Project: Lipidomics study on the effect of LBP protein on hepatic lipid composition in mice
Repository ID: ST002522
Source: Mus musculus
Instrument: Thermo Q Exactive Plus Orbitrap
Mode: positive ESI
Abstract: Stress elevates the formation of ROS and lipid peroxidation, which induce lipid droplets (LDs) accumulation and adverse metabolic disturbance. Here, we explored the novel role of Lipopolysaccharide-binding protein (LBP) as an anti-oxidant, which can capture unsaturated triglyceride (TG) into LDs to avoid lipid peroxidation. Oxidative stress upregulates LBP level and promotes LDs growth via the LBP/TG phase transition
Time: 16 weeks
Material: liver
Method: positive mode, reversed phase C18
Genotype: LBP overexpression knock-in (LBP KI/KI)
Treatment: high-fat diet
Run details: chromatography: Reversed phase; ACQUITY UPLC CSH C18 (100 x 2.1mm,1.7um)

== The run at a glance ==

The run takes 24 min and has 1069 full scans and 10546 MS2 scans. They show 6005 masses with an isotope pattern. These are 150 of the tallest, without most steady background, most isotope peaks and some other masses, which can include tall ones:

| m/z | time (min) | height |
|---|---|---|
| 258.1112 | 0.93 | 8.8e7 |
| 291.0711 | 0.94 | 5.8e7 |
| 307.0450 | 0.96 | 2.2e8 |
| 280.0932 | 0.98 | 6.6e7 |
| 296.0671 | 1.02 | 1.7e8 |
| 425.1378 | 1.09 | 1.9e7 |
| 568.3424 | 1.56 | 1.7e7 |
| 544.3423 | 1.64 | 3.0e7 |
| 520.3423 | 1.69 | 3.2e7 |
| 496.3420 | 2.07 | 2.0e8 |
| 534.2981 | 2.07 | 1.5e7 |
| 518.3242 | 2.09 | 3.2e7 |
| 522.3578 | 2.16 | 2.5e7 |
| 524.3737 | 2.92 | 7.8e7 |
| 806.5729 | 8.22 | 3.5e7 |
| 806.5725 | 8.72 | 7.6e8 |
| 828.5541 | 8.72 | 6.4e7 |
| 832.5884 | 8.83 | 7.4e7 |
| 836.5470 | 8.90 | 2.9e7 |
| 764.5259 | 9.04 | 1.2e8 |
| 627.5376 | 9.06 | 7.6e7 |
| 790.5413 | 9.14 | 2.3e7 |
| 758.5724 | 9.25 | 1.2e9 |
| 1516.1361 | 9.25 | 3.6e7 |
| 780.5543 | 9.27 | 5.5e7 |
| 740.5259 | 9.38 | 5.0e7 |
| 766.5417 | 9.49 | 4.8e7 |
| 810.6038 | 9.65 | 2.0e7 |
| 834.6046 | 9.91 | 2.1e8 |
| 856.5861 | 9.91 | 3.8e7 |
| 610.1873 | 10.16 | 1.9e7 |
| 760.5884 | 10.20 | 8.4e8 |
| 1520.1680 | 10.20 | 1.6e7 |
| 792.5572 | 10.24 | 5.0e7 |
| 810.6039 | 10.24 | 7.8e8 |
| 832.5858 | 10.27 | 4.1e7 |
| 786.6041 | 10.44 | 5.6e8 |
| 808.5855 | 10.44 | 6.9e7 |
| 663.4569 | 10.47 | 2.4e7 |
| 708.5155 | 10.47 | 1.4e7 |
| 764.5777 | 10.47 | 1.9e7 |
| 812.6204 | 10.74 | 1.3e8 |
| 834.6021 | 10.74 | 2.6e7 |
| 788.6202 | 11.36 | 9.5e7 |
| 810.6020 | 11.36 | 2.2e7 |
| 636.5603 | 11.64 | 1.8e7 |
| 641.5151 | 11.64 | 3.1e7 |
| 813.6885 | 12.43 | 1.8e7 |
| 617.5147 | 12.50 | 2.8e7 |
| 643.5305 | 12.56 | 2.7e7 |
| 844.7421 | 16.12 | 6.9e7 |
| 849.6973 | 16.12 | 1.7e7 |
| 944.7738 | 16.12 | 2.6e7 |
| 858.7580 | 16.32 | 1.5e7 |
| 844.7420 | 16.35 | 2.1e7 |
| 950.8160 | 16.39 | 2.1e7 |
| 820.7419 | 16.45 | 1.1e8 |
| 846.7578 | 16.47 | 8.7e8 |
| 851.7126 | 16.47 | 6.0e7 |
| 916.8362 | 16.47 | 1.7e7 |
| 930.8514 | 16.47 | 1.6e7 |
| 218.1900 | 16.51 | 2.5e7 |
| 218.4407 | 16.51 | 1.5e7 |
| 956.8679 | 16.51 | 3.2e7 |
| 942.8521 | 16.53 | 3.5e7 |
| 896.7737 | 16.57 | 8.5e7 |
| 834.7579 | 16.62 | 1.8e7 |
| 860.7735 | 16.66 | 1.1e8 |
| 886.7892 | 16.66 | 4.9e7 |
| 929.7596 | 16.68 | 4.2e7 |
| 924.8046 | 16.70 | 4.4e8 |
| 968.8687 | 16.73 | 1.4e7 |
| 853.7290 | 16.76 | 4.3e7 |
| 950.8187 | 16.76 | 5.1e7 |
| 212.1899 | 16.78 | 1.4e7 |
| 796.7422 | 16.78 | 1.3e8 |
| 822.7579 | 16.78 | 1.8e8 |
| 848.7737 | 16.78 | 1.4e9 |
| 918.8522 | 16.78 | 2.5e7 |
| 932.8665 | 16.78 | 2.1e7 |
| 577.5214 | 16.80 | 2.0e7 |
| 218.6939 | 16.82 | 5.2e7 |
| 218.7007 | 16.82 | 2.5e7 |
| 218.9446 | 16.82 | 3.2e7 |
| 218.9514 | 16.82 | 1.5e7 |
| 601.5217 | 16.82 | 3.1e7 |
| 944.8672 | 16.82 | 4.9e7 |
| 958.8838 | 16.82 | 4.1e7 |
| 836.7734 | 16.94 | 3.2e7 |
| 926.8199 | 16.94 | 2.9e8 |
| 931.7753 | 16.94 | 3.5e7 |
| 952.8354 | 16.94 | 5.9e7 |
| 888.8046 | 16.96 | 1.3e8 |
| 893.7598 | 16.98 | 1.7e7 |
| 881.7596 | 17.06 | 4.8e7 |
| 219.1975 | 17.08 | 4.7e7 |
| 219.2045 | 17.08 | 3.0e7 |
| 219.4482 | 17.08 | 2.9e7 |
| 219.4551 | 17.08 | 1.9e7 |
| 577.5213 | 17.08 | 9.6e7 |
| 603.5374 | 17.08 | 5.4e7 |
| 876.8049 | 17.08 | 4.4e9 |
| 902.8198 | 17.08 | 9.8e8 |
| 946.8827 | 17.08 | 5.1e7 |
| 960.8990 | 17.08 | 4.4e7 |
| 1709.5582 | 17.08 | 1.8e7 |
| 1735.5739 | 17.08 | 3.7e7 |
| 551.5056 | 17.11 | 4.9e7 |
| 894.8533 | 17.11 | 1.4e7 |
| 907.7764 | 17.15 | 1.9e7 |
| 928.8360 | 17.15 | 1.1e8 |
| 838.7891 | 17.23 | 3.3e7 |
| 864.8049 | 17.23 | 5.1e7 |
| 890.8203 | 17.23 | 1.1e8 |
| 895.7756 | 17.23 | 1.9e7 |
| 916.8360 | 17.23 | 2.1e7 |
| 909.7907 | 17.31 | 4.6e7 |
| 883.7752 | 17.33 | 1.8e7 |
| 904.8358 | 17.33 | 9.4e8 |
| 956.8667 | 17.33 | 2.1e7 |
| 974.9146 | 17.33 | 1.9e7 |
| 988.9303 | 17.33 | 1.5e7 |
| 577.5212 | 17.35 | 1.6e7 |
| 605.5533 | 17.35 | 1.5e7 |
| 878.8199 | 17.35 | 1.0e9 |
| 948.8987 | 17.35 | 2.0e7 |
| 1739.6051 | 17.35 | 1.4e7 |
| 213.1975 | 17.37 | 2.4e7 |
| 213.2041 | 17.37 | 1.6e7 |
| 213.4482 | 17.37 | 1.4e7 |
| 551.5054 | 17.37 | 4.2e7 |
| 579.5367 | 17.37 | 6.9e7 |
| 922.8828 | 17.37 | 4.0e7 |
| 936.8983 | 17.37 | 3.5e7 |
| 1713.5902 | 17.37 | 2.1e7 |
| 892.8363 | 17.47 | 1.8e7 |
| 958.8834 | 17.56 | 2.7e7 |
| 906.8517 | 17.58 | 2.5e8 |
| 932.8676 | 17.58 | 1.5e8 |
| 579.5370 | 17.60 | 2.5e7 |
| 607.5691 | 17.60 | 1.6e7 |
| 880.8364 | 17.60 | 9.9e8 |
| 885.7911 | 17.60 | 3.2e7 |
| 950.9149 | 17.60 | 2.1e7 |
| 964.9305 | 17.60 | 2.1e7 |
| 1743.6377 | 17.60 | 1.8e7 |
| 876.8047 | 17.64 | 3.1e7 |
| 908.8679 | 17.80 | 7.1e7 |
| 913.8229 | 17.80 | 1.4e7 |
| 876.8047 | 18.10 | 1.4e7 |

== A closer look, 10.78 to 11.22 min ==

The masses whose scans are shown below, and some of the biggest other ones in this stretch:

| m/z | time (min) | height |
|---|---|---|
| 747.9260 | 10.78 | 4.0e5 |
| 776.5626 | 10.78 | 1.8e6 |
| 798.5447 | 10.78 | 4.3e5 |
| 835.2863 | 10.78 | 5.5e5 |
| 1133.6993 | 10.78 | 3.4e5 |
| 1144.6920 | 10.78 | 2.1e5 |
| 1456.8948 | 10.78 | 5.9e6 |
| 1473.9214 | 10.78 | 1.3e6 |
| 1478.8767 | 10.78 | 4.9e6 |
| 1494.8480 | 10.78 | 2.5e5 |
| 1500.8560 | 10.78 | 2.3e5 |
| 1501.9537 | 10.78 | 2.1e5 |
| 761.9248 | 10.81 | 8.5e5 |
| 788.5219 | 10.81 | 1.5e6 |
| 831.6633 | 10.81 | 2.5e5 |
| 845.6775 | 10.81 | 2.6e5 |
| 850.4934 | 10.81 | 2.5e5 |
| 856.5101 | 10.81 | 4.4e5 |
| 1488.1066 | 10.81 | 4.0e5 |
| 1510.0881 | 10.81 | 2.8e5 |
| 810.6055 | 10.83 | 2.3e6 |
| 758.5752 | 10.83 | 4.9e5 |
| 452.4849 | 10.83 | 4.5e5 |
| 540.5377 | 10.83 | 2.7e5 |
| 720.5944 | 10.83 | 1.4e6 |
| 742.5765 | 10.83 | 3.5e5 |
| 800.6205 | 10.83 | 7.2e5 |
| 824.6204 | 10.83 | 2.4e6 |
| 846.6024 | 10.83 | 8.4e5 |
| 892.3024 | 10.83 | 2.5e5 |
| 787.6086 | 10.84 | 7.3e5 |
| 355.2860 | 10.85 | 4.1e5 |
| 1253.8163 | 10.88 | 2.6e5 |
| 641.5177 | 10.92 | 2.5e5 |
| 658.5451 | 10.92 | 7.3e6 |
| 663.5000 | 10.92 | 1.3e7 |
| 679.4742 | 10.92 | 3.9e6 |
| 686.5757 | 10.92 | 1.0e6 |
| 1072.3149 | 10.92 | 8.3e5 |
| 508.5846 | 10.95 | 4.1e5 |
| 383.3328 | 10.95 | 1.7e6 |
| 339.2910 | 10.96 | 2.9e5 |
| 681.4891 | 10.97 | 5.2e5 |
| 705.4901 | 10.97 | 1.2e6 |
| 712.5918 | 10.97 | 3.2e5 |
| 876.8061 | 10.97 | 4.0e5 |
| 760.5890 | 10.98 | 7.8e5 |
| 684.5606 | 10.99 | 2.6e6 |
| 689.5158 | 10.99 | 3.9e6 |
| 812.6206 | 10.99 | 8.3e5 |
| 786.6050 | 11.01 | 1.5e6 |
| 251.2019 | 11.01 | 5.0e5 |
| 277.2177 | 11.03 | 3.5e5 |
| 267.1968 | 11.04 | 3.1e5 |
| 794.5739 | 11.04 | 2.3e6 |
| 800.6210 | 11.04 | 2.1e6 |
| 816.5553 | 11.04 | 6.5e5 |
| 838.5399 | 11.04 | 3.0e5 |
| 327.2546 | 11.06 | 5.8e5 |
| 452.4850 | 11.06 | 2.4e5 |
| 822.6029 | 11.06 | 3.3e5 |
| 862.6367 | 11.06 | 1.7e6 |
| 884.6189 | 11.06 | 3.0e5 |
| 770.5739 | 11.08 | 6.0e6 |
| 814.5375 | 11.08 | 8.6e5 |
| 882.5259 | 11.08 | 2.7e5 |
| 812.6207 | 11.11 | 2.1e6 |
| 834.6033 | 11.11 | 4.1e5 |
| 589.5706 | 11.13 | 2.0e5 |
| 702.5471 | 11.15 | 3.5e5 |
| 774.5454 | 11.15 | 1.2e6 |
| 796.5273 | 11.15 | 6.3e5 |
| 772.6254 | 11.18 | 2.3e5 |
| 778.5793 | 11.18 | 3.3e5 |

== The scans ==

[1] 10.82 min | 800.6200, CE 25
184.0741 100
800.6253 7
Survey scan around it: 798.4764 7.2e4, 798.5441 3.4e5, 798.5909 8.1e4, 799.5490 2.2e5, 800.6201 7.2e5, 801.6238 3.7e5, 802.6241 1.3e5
Ion C45H87NO8P+, likely [M+H]+ of C45H86NO8P; structure open. Confidence 0.98. Likely class: Glycerophospholipids.
Annotated peaks: 184.0741: C5H15NO4P+; 800.6253: C45H87NO8P+ (precursor)

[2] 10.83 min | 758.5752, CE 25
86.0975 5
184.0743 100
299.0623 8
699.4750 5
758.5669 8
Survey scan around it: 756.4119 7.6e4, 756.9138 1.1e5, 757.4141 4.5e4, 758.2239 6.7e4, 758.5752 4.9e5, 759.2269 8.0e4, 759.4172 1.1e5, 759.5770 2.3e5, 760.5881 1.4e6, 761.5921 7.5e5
PC 34:2, C42H80NO8P, [M+H]+; phosphatidylcholine by its class-specific fragments. Sum composition; the individual chains are not resolved.
Annotated peaks: 86.0975: C5H12N+; 184.0743: C5H15NO4P+; 758.5669: C42H81NO8P+ (precursor)

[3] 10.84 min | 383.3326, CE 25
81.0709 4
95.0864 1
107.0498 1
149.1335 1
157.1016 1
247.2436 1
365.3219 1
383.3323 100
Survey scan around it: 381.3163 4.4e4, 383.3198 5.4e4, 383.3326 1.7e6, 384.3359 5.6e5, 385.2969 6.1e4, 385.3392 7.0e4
Composition C27H43O+; not identified further. Confidence 1.00.
Annotated peaks: 81.0709: C6H9+; 95.0864: C7H11+; 107.0498: C7H7O+; 149.1335: C11H17+; 157.1016: C12H13+; 247.2436: C18H31+; 365.3219: C27H41+; 383.3323: C27H43O+ (precursor)

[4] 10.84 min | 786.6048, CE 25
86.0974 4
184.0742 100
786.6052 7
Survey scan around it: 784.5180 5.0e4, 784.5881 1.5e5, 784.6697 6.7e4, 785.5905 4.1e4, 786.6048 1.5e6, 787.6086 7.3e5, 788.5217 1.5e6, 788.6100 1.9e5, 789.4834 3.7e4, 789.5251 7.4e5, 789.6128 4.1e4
Composition C44H85NO8P+; not identified further. Confidence 1.00. Likely class: Glycerophospholipids.
Annotated peaks: 86.0974: C5H12N+; 184.0742: C5H15NO4P+; 786.6052: C44H85NO8P+ (precursor)

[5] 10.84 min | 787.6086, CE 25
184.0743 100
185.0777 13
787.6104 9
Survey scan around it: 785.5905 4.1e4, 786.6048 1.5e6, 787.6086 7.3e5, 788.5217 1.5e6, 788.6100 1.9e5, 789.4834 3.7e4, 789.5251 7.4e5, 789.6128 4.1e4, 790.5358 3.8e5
Composition C44H85NO8P+; not identified further. The selected precursor is its M+1 isotope peak. Confidence 0.97.

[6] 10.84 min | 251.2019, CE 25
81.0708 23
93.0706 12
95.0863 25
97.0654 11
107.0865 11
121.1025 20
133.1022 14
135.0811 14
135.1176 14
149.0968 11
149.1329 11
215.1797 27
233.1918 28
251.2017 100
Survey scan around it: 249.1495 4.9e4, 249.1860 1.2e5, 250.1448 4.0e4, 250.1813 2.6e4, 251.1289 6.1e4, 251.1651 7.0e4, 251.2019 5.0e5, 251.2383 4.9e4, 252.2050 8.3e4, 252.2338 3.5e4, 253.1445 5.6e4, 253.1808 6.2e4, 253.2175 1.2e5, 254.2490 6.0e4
Composition C16H27O2+; not identified further. Confidence 1.00.
Annotated peaks: 81.0708: C6H9+; 93.0706: C7H9+; 95.0863: C7H11+; 97.0654: C6H9O+; 107.0865: C8H11+; 121.1025: C9H13+; 133.1022: C10H13+; 135.0811: C9H11O+; 135.1176: C10H15+; 149.0968: C10H13O+; 149.1329: C11H17+; 233.1918: C16H25O+; 251.2017: C16H27O2+ (precursor)

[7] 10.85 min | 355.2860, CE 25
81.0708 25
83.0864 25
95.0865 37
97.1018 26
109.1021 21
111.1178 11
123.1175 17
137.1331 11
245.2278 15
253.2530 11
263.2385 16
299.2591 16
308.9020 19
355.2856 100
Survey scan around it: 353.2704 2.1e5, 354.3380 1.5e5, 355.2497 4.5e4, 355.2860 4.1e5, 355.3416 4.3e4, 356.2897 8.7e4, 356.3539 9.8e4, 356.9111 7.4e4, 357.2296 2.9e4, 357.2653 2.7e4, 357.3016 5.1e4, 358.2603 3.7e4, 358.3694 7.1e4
Composition C21H39O4+; not identified further. Confidence 0.99.
Annotated peaks: 81.0708: C6H9+; 83.0864: C6H11+; 95.0865: C7H11+; 97.1018: C7H13+; 109.1021: C8H13+; 111.1178: C8H15+; 123.1175: C9H15+; 137.1331: C10H17+; 245.2278: C18H29+; 263.2385: C18H31O+; 355.2856: C21H39O4+ (precursor)

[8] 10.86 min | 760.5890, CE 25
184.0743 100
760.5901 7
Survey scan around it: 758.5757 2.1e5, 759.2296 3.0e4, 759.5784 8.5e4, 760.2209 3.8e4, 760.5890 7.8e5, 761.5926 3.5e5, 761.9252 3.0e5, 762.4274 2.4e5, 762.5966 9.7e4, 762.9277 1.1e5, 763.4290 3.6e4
Ion C42H83NO8P+, likely [M+H]+ of C42H82NO8P; structure open. Confidence 0.94. Likely class: Glycerophospholipids.
Annotated peaks: 184.0743: C5H15NO4P+; 760.5901: C42H83NO8P+ (precursor)

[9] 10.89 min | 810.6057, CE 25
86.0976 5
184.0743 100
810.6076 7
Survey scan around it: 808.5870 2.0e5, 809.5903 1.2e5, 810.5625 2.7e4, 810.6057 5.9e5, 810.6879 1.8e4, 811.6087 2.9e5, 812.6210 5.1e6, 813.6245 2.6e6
[M+H]+ of PC 38:4, C46H84NO8P (rule-based lipid annotation).
Annotated peaks: 86.0976: C5H12N+; 184.0743: C5H15NO4P+; 810.6076: C46H85NO8P+ (precursor)

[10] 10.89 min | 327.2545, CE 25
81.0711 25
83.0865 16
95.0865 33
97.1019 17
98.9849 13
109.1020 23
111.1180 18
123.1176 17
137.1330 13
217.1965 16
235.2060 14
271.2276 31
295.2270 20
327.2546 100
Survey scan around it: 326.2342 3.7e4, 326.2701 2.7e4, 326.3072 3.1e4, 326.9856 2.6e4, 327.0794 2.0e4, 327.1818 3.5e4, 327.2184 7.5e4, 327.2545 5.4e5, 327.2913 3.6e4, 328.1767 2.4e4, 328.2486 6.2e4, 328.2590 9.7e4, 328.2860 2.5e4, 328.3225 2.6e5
Composition C19H35O4+; not identified further. Confidence 0.97.
Annotated peaks: 81.0711: C6H9+; 83.0865: C6H11+; 95.0865: C7H11+; 97.1019: C7H13+; 109.1020: C8H13+; 111.1180: C8H15+; 123.1176: C9H15+; 137.1330: C10H17+; 217.1965: C16H25+; 327.2546: C19H35O4+ (precursor)

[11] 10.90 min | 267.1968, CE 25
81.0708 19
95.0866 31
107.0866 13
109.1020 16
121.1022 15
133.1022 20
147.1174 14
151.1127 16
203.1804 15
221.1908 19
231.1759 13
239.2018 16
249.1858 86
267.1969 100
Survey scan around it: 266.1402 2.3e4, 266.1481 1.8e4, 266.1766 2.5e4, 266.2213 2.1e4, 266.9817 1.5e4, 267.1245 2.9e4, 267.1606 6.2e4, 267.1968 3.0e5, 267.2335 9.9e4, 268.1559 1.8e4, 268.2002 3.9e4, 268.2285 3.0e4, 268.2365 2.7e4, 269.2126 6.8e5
Composition C16H27O3+; not identified further. Confidence 1.00.
Annotated peaks: 81.0708: C6H9+; 95.0866: C7H11+; 107.0866: C8H11+; 109.1020: C8H13+; 121.1022: C9H13+; 133.1022: C10H13+; 147.1174: C11H15+; 151.1127: C10H15O+; 203.1804: C15H23+; 231.1759: C16H23O+; 239.2018: C15H27O2+; 267.1969: C16H27O3+ (precursor)

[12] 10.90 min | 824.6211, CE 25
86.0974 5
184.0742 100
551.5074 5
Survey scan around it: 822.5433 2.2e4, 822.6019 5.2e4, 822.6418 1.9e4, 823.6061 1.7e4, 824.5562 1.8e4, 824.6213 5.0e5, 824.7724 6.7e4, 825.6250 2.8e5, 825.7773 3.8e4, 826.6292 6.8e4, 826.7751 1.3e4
Ion C47H87NO8P+, likely [M+H]+ of C47H86NO8P; structure open. Confidence 1.00. Likely class: Glycerophospholipids.
Annotated peaks: 86.0974: C5H12N+; 184.0742: C5H15NO4P+; 551.5074: C35H67O4+

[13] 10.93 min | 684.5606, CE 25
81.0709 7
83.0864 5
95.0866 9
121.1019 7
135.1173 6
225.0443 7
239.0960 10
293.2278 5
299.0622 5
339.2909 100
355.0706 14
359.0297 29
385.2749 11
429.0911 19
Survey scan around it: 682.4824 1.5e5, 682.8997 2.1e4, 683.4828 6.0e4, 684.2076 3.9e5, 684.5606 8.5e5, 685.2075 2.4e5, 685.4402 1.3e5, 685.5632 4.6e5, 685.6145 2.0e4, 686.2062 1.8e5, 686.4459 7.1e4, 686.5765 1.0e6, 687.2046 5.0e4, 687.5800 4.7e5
Ion C43H74NO5+, likely [M+NH4]+ of C43H70O5; structure open. Confidence 0.92. Likely class: Glycerolipids.
Annotated peaks: 81.0709: C6H9+; 83.0864: C6H11+; 95.0866: C7H11+; 121.1019: C9H13+; 135.1173: C10H15+; 293.2278: C22H29+; 339.2909: C21H39O3+

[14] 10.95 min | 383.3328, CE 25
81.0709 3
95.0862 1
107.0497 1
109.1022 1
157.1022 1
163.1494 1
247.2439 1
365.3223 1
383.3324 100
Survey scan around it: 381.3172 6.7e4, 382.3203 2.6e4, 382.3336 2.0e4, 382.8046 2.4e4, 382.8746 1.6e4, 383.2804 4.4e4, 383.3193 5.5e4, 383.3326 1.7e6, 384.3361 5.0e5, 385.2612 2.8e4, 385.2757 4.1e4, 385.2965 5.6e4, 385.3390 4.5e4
Composition C27H43O+; not identified further. Confidence 1.00. Likely class: Steroids and steroid derivatives.
Annotated peaks: 81.0709: C6H9+; 95.0862: C7H11+; 107.0497: C7H7O+; 109.1022: C8H13+; 157.1022: C12H13+; 163.1494: C12H19+; 247.2439: C18H31+; 365.3223: C27H41+; 383.3324: C27H43O+ (precursor)

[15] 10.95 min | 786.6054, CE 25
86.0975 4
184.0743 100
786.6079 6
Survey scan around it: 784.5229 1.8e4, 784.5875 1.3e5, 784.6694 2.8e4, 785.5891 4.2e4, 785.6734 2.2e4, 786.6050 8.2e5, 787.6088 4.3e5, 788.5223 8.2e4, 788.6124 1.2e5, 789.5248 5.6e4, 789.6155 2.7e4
Composition C44H85NO8P+; not identified further. Confidence 1.00. Likely class: Glycerophospholipids.
Annotated peaks: 86.0975: C5H12N+; 184.0743: C5H15NO4P+; 786.6079: C44H85NO8P+ (precursor)

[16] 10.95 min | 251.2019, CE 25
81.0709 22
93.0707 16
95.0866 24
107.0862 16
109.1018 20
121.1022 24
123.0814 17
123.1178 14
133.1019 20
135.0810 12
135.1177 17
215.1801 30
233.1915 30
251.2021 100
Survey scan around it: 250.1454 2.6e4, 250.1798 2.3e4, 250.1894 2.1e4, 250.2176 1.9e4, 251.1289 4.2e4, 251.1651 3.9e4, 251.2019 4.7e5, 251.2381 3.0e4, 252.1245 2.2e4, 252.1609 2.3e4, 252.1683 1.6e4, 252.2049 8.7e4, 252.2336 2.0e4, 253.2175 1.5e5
Composition C16H27O2+; not identified further. Confidence 1.00.
Annotated peaks: 81.0709: C6H9+; 93.0707: C7H9+; 95.0866: C7H11+; 107.0862: C8H11+; 109.1018: C8H13+; 121.1022: C9H13+; 123.0814: C8H11O+; 123.1178: C9H15+; 133.1019: C10H13+; 135.0810: C9H11O+; 135.1177: C10H15+; 233.1915: C16H25O+; 251.2021: C16H27O2+ (precursor)

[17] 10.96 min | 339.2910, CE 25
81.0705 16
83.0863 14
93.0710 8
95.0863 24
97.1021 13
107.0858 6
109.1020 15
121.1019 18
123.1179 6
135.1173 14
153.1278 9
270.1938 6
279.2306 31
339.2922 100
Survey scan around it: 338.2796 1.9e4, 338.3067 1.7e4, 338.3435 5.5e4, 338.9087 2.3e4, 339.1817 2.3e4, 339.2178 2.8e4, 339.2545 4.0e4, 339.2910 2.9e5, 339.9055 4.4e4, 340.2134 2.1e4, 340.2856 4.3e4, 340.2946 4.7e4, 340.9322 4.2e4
Composition C21H39O3+; not identified further. Confidence 1.00.
Annotated peaks: 81.0705: C6H9+; 83.0863: C6H11+; 93.0710: C7H9+; 95.0863: C7H11+; 97.1021: C7H13+; 107.0858: C8H11+; 109.1020: C8H13+; 121.1019: C9H13+; 123.1179: C9H15+; 135.1173: C10H15+; 153.1278: C10H17O+; 339.2922: C21H39O3+ (precursor)

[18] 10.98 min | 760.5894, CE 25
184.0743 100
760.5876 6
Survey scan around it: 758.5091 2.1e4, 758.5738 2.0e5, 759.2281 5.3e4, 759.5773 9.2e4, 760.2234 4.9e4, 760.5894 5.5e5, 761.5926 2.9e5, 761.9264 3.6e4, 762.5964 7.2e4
Ion C42H83NO8P+, likely [M+H]+ of C42H82NO8P; structure open. Confidence 0.94. Likely class: Glycerophospholipids.
Annotated peaks: 184.0743: C5H15NO4P+; 760.5876: C42H83NO8P+ (precursor)

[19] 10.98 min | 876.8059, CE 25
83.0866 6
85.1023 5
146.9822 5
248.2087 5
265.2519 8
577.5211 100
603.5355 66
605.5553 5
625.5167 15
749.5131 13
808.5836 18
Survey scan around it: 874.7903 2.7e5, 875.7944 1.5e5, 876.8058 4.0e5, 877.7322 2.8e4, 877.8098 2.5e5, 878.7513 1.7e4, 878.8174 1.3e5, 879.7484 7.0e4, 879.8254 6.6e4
Lipid: TG 52:2 (C55H102O6, [M+NH4]+). Only the total of carbons and double bonds is known.
Annotated peaks: 83.0866: C6H11+; 85.1023: C6H13+; 605.5553: C39H73O4+

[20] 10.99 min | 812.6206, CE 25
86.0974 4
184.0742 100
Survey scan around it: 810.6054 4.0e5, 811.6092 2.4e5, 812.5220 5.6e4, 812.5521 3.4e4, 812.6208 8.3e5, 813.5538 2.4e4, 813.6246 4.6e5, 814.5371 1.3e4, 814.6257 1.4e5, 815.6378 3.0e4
PC 38:3, C46H86NO8P, [M+H]+; phosphatidylcholine by its class-specific fragments.
Annotated peaks: 86.0974: C5H12N+; 184.0742: C5H15NO4P+

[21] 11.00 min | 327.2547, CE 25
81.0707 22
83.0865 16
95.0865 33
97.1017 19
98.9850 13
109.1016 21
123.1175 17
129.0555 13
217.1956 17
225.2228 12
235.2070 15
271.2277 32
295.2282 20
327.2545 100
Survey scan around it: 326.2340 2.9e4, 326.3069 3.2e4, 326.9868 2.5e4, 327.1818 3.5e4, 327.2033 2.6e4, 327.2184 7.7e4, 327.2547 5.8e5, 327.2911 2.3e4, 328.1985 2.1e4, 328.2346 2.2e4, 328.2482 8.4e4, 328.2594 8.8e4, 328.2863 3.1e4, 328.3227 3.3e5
Composition C19H35O4+; not identified further. Confidence 0.97.
Annotated peaks: 81.0707: C6H9+; 83.0865: C6H11+; 95.0865: C7H11+; 97.1017: C7H13+; 109.1016: C8H13+; 123.1175: C9H15+; 129.0555: C6H9O3+; 225.2228: C15H29O+; 235.2070: C16H27O+; 295.2282: C18H31O3+; 327.2545: C19H35O4+ (precursor)

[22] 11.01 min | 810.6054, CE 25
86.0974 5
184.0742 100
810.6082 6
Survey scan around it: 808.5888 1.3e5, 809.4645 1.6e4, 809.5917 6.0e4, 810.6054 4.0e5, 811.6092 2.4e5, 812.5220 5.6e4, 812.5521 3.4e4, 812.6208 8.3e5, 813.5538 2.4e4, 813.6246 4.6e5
Ion C46H85NO8P+, likely [M+H]+ of C46H84NO8P; structure open. Confidence 1.00. Likely class: Glycerophospholipids.
Annotated peaks: 86.0974: C5H12N+; 184.0742: C5H15NO4P+; 810.6082: C46H85NO8P+ (precursor)

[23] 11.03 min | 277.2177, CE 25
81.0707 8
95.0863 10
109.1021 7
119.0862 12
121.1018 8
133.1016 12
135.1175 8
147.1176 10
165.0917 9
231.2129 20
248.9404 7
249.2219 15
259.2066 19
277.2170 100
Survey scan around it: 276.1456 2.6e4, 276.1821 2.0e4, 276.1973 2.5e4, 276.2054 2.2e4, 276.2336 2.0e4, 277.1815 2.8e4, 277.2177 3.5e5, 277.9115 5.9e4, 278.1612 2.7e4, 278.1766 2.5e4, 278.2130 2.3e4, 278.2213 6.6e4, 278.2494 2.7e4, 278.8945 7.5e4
Composition C18H29O2+; not identified further. Confidence 1.00.
Annotated peaks: 81.0707: C6H9+; 95.0863: C7H11+; 109.1021: C8H13+; 119.0862: C9H11+; 121.1018: C9H13+; 133.1016: C10H13+; 135.1175: C10H15+; 147.1176: C11H15+; 165.0917: C10H13O2+; 231.2129: C17H27+; 277.2170: C18H29O2+ (precursor)

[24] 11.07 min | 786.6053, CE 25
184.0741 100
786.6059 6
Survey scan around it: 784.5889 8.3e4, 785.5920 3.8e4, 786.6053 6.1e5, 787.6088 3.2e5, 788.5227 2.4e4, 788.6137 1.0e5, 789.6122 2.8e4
Composition C44H85NO8P+; not identified further. Confidence 1.00.
Annotated peaks: 184.0741: C5H15NO4P+; 786.6059: C44H85NO8P+ (precursor)

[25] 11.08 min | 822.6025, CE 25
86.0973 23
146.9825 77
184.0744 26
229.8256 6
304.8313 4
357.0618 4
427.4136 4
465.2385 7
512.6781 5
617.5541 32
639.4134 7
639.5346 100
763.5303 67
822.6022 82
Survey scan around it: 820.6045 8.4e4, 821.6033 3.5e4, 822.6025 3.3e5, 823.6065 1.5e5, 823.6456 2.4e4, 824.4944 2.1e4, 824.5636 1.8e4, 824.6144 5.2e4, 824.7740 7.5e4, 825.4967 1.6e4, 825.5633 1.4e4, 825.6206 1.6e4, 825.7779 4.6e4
Composition C45H86NNaO8P+; not identified further. Confidence 0.98. Likely class: Glycerophospholipids. This ion alone may not settle the call.
Annotated peaks: 86.0973: C5H12N+; 146.9825: C2H5NaO4P+; 763.5303: C42H77NaO8P+; 822.6022: C45H86NNaO8P+ (precursor)

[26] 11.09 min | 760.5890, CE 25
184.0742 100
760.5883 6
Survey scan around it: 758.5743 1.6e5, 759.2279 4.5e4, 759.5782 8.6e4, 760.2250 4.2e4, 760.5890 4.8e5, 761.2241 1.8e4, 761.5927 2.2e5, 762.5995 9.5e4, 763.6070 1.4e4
Ion C42H83NO8P+, likely [M+H]+ of C42H82NO8P; structure open. Confidence 0.94. Likely class: Glycerophospholipids.
Annotated peaks: 184.0742: C5H15NO4P+; 760.5883: C42H83NO8P+ (precursor)

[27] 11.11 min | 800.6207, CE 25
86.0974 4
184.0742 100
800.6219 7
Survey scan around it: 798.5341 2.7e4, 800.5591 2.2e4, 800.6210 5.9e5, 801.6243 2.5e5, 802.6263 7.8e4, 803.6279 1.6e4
Ion C45H87NO8P+, likely [M+H]+ of C45H86NO8P; structure open. Confidence 0.98. Likely class: Glycerophospholipids.
Annotated peaks: 86.0974: C5H12N+; 184.0742: C5H15NO4P+; 800.6219: C45H87NO8P+ (precursor)

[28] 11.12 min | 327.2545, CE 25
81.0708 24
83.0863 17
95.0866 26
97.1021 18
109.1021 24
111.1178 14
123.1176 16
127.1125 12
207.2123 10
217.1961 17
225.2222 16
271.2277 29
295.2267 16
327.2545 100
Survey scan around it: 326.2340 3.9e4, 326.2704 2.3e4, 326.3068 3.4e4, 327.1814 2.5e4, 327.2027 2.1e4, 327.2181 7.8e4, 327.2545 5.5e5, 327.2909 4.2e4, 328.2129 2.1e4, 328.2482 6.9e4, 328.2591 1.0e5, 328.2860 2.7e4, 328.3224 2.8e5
Composition C19H35O4+; not identified further. Confidence 0.97.
Annotated peaks: 81.0708: C6H9+; 83.0863: C6H11+; 95.0866: C7H11+; 97.1021: C7H13+; 109.1021: C8H13+; 111.1178: C8H15+; 123.1176: C9H15+; 127.1125: C8H15O+; 207.2123: C15H27+; 217.1961: C16H25+; 225.2222: C15H29O+; 327.2545: C19H35O4+ (precursor)

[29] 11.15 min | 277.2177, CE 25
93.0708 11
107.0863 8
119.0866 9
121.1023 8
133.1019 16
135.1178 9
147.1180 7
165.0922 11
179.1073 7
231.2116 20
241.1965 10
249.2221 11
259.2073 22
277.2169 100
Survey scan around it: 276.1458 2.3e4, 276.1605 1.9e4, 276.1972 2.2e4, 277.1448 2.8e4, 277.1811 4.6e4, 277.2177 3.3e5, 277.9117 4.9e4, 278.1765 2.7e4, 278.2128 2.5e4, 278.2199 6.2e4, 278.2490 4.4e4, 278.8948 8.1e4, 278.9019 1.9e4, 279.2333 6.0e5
Composition C18H29O2+; not identified further. Confidence 1.00.
Annotated peaks: 93.0708: C7H9+; 107.0863: C8H11+; 119.0866: C9H11+; 121.1023: C9H13+; 133.1019: C10H13+; 135.1178: C10H15+; 147.1180: C11H15+; 165.0922: C10H13O2+; 179.1073: C11H15O2+; 241.1965: C18H25+; 259.2073: C18H27O+; 277.2169: C18H29O2+ (precursor)

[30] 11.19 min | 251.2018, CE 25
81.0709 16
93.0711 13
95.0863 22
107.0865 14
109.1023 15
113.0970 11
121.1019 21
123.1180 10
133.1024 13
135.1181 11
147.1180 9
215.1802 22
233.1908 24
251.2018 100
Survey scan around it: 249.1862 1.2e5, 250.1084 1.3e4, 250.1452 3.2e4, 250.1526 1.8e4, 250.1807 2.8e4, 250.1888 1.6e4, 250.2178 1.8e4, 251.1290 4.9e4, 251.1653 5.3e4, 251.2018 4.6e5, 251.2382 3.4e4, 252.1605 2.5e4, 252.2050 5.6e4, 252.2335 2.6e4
Composition C16H27O2+; not identified further. Confidence 1.00.
Annotated peaks: 81.0709: C6H9+; 93.0711: C7H9+; 95.0863: C7H11+; 107.0865: C8H11+; 109.1023: C8H13+; 113.0970: C7H13O+; 121.1019: C9H13+; 123.1180: C9H15+; 133.1024: C10H13+; 135.1181: C10H15+; 147.1180: C11H15+; 251.2018: C16H27O2+ (precursor)

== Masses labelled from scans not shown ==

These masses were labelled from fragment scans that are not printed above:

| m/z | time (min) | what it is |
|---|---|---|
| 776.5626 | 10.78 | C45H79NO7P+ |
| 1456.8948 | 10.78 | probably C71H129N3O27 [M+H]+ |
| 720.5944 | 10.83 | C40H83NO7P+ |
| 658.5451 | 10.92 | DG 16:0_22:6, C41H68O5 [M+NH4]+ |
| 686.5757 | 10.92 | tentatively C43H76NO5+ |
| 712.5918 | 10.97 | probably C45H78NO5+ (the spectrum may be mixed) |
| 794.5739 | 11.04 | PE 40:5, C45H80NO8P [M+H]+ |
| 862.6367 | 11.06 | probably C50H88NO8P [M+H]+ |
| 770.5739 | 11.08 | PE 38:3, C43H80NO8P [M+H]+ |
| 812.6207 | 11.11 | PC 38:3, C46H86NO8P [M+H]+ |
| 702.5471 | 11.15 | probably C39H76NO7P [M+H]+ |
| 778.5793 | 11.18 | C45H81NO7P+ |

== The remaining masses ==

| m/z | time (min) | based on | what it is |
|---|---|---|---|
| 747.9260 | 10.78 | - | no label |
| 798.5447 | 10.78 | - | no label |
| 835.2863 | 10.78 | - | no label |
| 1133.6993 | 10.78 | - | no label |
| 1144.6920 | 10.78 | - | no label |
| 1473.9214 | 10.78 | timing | probably [M+NH4]+ of the molecule that gives 1456.8948 (C71H129N3O27) |
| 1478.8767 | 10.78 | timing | probably [M+Na]+ of the molecule that gives 1456.8948 (C71H129N3O27) |
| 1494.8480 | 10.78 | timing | probably [M+K]+ of the molecule that gives 1456.8948 (C71H129N3O27) |
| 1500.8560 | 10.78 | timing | probably [M+2Na-H]+ of the molecule that gives 1456.8948 (C71H129N3O27) |
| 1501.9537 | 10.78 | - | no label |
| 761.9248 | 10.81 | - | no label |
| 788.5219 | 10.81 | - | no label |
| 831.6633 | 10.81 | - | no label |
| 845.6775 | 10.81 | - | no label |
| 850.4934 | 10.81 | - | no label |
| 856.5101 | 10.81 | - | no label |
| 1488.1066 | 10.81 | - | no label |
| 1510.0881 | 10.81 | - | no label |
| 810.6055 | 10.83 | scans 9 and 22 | PC 38:4, C46H84NO8P [M+H]+ |
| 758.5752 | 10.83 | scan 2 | PC 34:2, C42H80NO8P [M+H]+ |
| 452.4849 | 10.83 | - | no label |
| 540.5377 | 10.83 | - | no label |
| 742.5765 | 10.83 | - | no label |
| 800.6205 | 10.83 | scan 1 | probably C45H86NO8P [M+H]+ |
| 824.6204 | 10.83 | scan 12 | probably C47H86NO8P [M+H]+ |
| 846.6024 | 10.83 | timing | probably [M+Na]+ of the molecule that gives 824.6204 (C47H86NO8P) |
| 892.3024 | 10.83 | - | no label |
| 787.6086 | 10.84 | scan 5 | perhaps an isotope peak of C44H85NO8P+ |
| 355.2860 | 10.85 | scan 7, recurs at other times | C21H39O4+ (perhaps background, or a peak's tail) |
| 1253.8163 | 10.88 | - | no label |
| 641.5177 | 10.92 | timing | probably [M+H]+ of the molecule that gives 658.5451 (DG 16:0_22:6) |
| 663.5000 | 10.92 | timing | probably [M+Na]+ of the molecule that gives 658.5451 (DG 16:0_22:6) |
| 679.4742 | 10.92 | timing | probably [M+K]+ of the molecule that gives 658.5451 (DG 16:0_22:6) |
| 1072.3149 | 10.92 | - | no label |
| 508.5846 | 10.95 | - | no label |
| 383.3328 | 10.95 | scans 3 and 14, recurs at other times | C27H43O+ (perhaps background, or a peak's tail) |
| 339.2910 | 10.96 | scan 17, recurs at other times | C21H39O3+ (perhaps background, or a peak's tail) |
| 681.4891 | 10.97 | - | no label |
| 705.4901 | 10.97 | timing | probably [M+K]+ of the molecule that gives 684.5606 (C43H70O5) |
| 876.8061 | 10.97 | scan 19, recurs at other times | TG 52:2, C55H102O6 [M+NH4]+ (perhaps background, or a peak's tail) |
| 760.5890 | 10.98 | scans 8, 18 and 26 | probably C42H82NO8P [M+H]+ |
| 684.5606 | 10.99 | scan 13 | probably C43H70O5 [M+NH4]+ |
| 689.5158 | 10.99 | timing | probably [M+Na]+ of the molecule that gives 684.5606 (C43H70O5) |
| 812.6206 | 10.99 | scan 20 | PC 38:3, C46H86NO8P [M+H]+ |
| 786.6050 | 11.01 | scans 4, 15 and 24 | C44H85NO8P+ |
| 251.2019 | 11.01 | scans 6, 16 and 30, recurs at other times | C16H27O2+ (perhaps background, or a peak's tail) |
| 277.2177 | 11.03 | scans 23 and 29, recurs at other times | C18H29O2+ (perhaps background, or a peak's tail) |
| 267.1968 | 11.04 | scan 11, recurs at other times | C16H27O3+ (perhaps background, or a peak's tail) |
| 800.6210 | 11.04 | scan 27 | probably C45H86NO8P [M+H]+ |
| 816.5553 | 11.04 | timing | probably [M+Na]+ of the molecule that gives 794.5739 (PE 40:5) |
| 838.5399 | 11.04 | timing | probably [M+2Na-H]+ of the molecule that gives 794.5739 (PE 40:5) |
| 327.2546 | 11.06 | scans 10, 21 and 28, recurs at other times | C19H35O4+ (perhaps background, or a peak's tail) |
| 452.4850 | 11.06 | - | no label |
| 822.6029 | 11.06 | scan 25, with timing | probably [M+Na]+ of the molecule that gives 800.6210 (C45H86NO8P) |
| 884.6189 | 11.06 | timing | probably [M+Na]+ of the molecule that gives 862.6367 (C50H88NO8P) |
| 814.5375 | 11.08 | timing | probably [M+2Na-H]+ of the molecule that gives 770.5739 (PE 38:3) |
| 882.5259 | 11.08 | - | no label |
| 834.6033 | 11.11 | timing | probably [M+Na]+ of the molecule that gives 812.6207 (PC 38:3) |
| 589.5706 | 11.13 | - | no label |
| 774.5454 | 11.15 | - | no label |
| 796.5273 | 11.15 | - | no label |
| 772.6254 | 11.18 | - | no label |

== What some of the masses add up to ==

- At 10.78 min, 5 masses probably come from one molecule, C71H129N3O27: 1456.8948 [M+H]+, 1478.8767 [M+Na]+, 1473.9214 [M+NH4]+, 1494.8480 [M+K]+ and 1500.8560 [M+2Na-H]+.
- At 10.83 min, 2 masses probably come from one molecule, C47H86NO8P: 824.6204 [M+H]+ and 846.6024 [M+Na]+.
- At 10.92 min, 4 masses probably come from one molecule, DG 16:0_22:6 (C41H68O5): 658.5451 [M+NH4]+, 641.5177 [M+H]+, 663.5000 [M+Na]+ and 679.4742 [M+K]+.
- At 10.99 min, 3 masses probably come from one molecule, C43H70O5: 684.5606 [M+NH4]+, 689.5158 [M+Na]+ and 705.4901 [M+K]+.
- At 11.04 min, 3 masses probably come from one molecule, PE 40:5 (C45H80NO8P): 794.5739 [M+H]+, 816.5553 [M+Na]+ and 838.5399 [M+2Na-H]+.
- At 11.04 min, 2 masses probably come from one molecule, C45H86NO8P: 800.6210 [M+H]+ and 822.6029 [M+Na]+.
- At 11.06 min, 2 masses probably come from one molecule, C50H88NO8P: 862.6367 [M+H]+ and 884.6189 [M+Na]+.
- At 11.08 min, 2 masses probably come from one molecule, PE 38:3 (C43H80NO8P): 770.5739 [M+H]+ and 814.5375 [M+2Na-H]+.
- At 11.11 min, 2 masses probably come from one molecule, PC 38:3 (C46H86NO8P): 812.6207 [M+H]+ and 834.6033 [M+Na]+.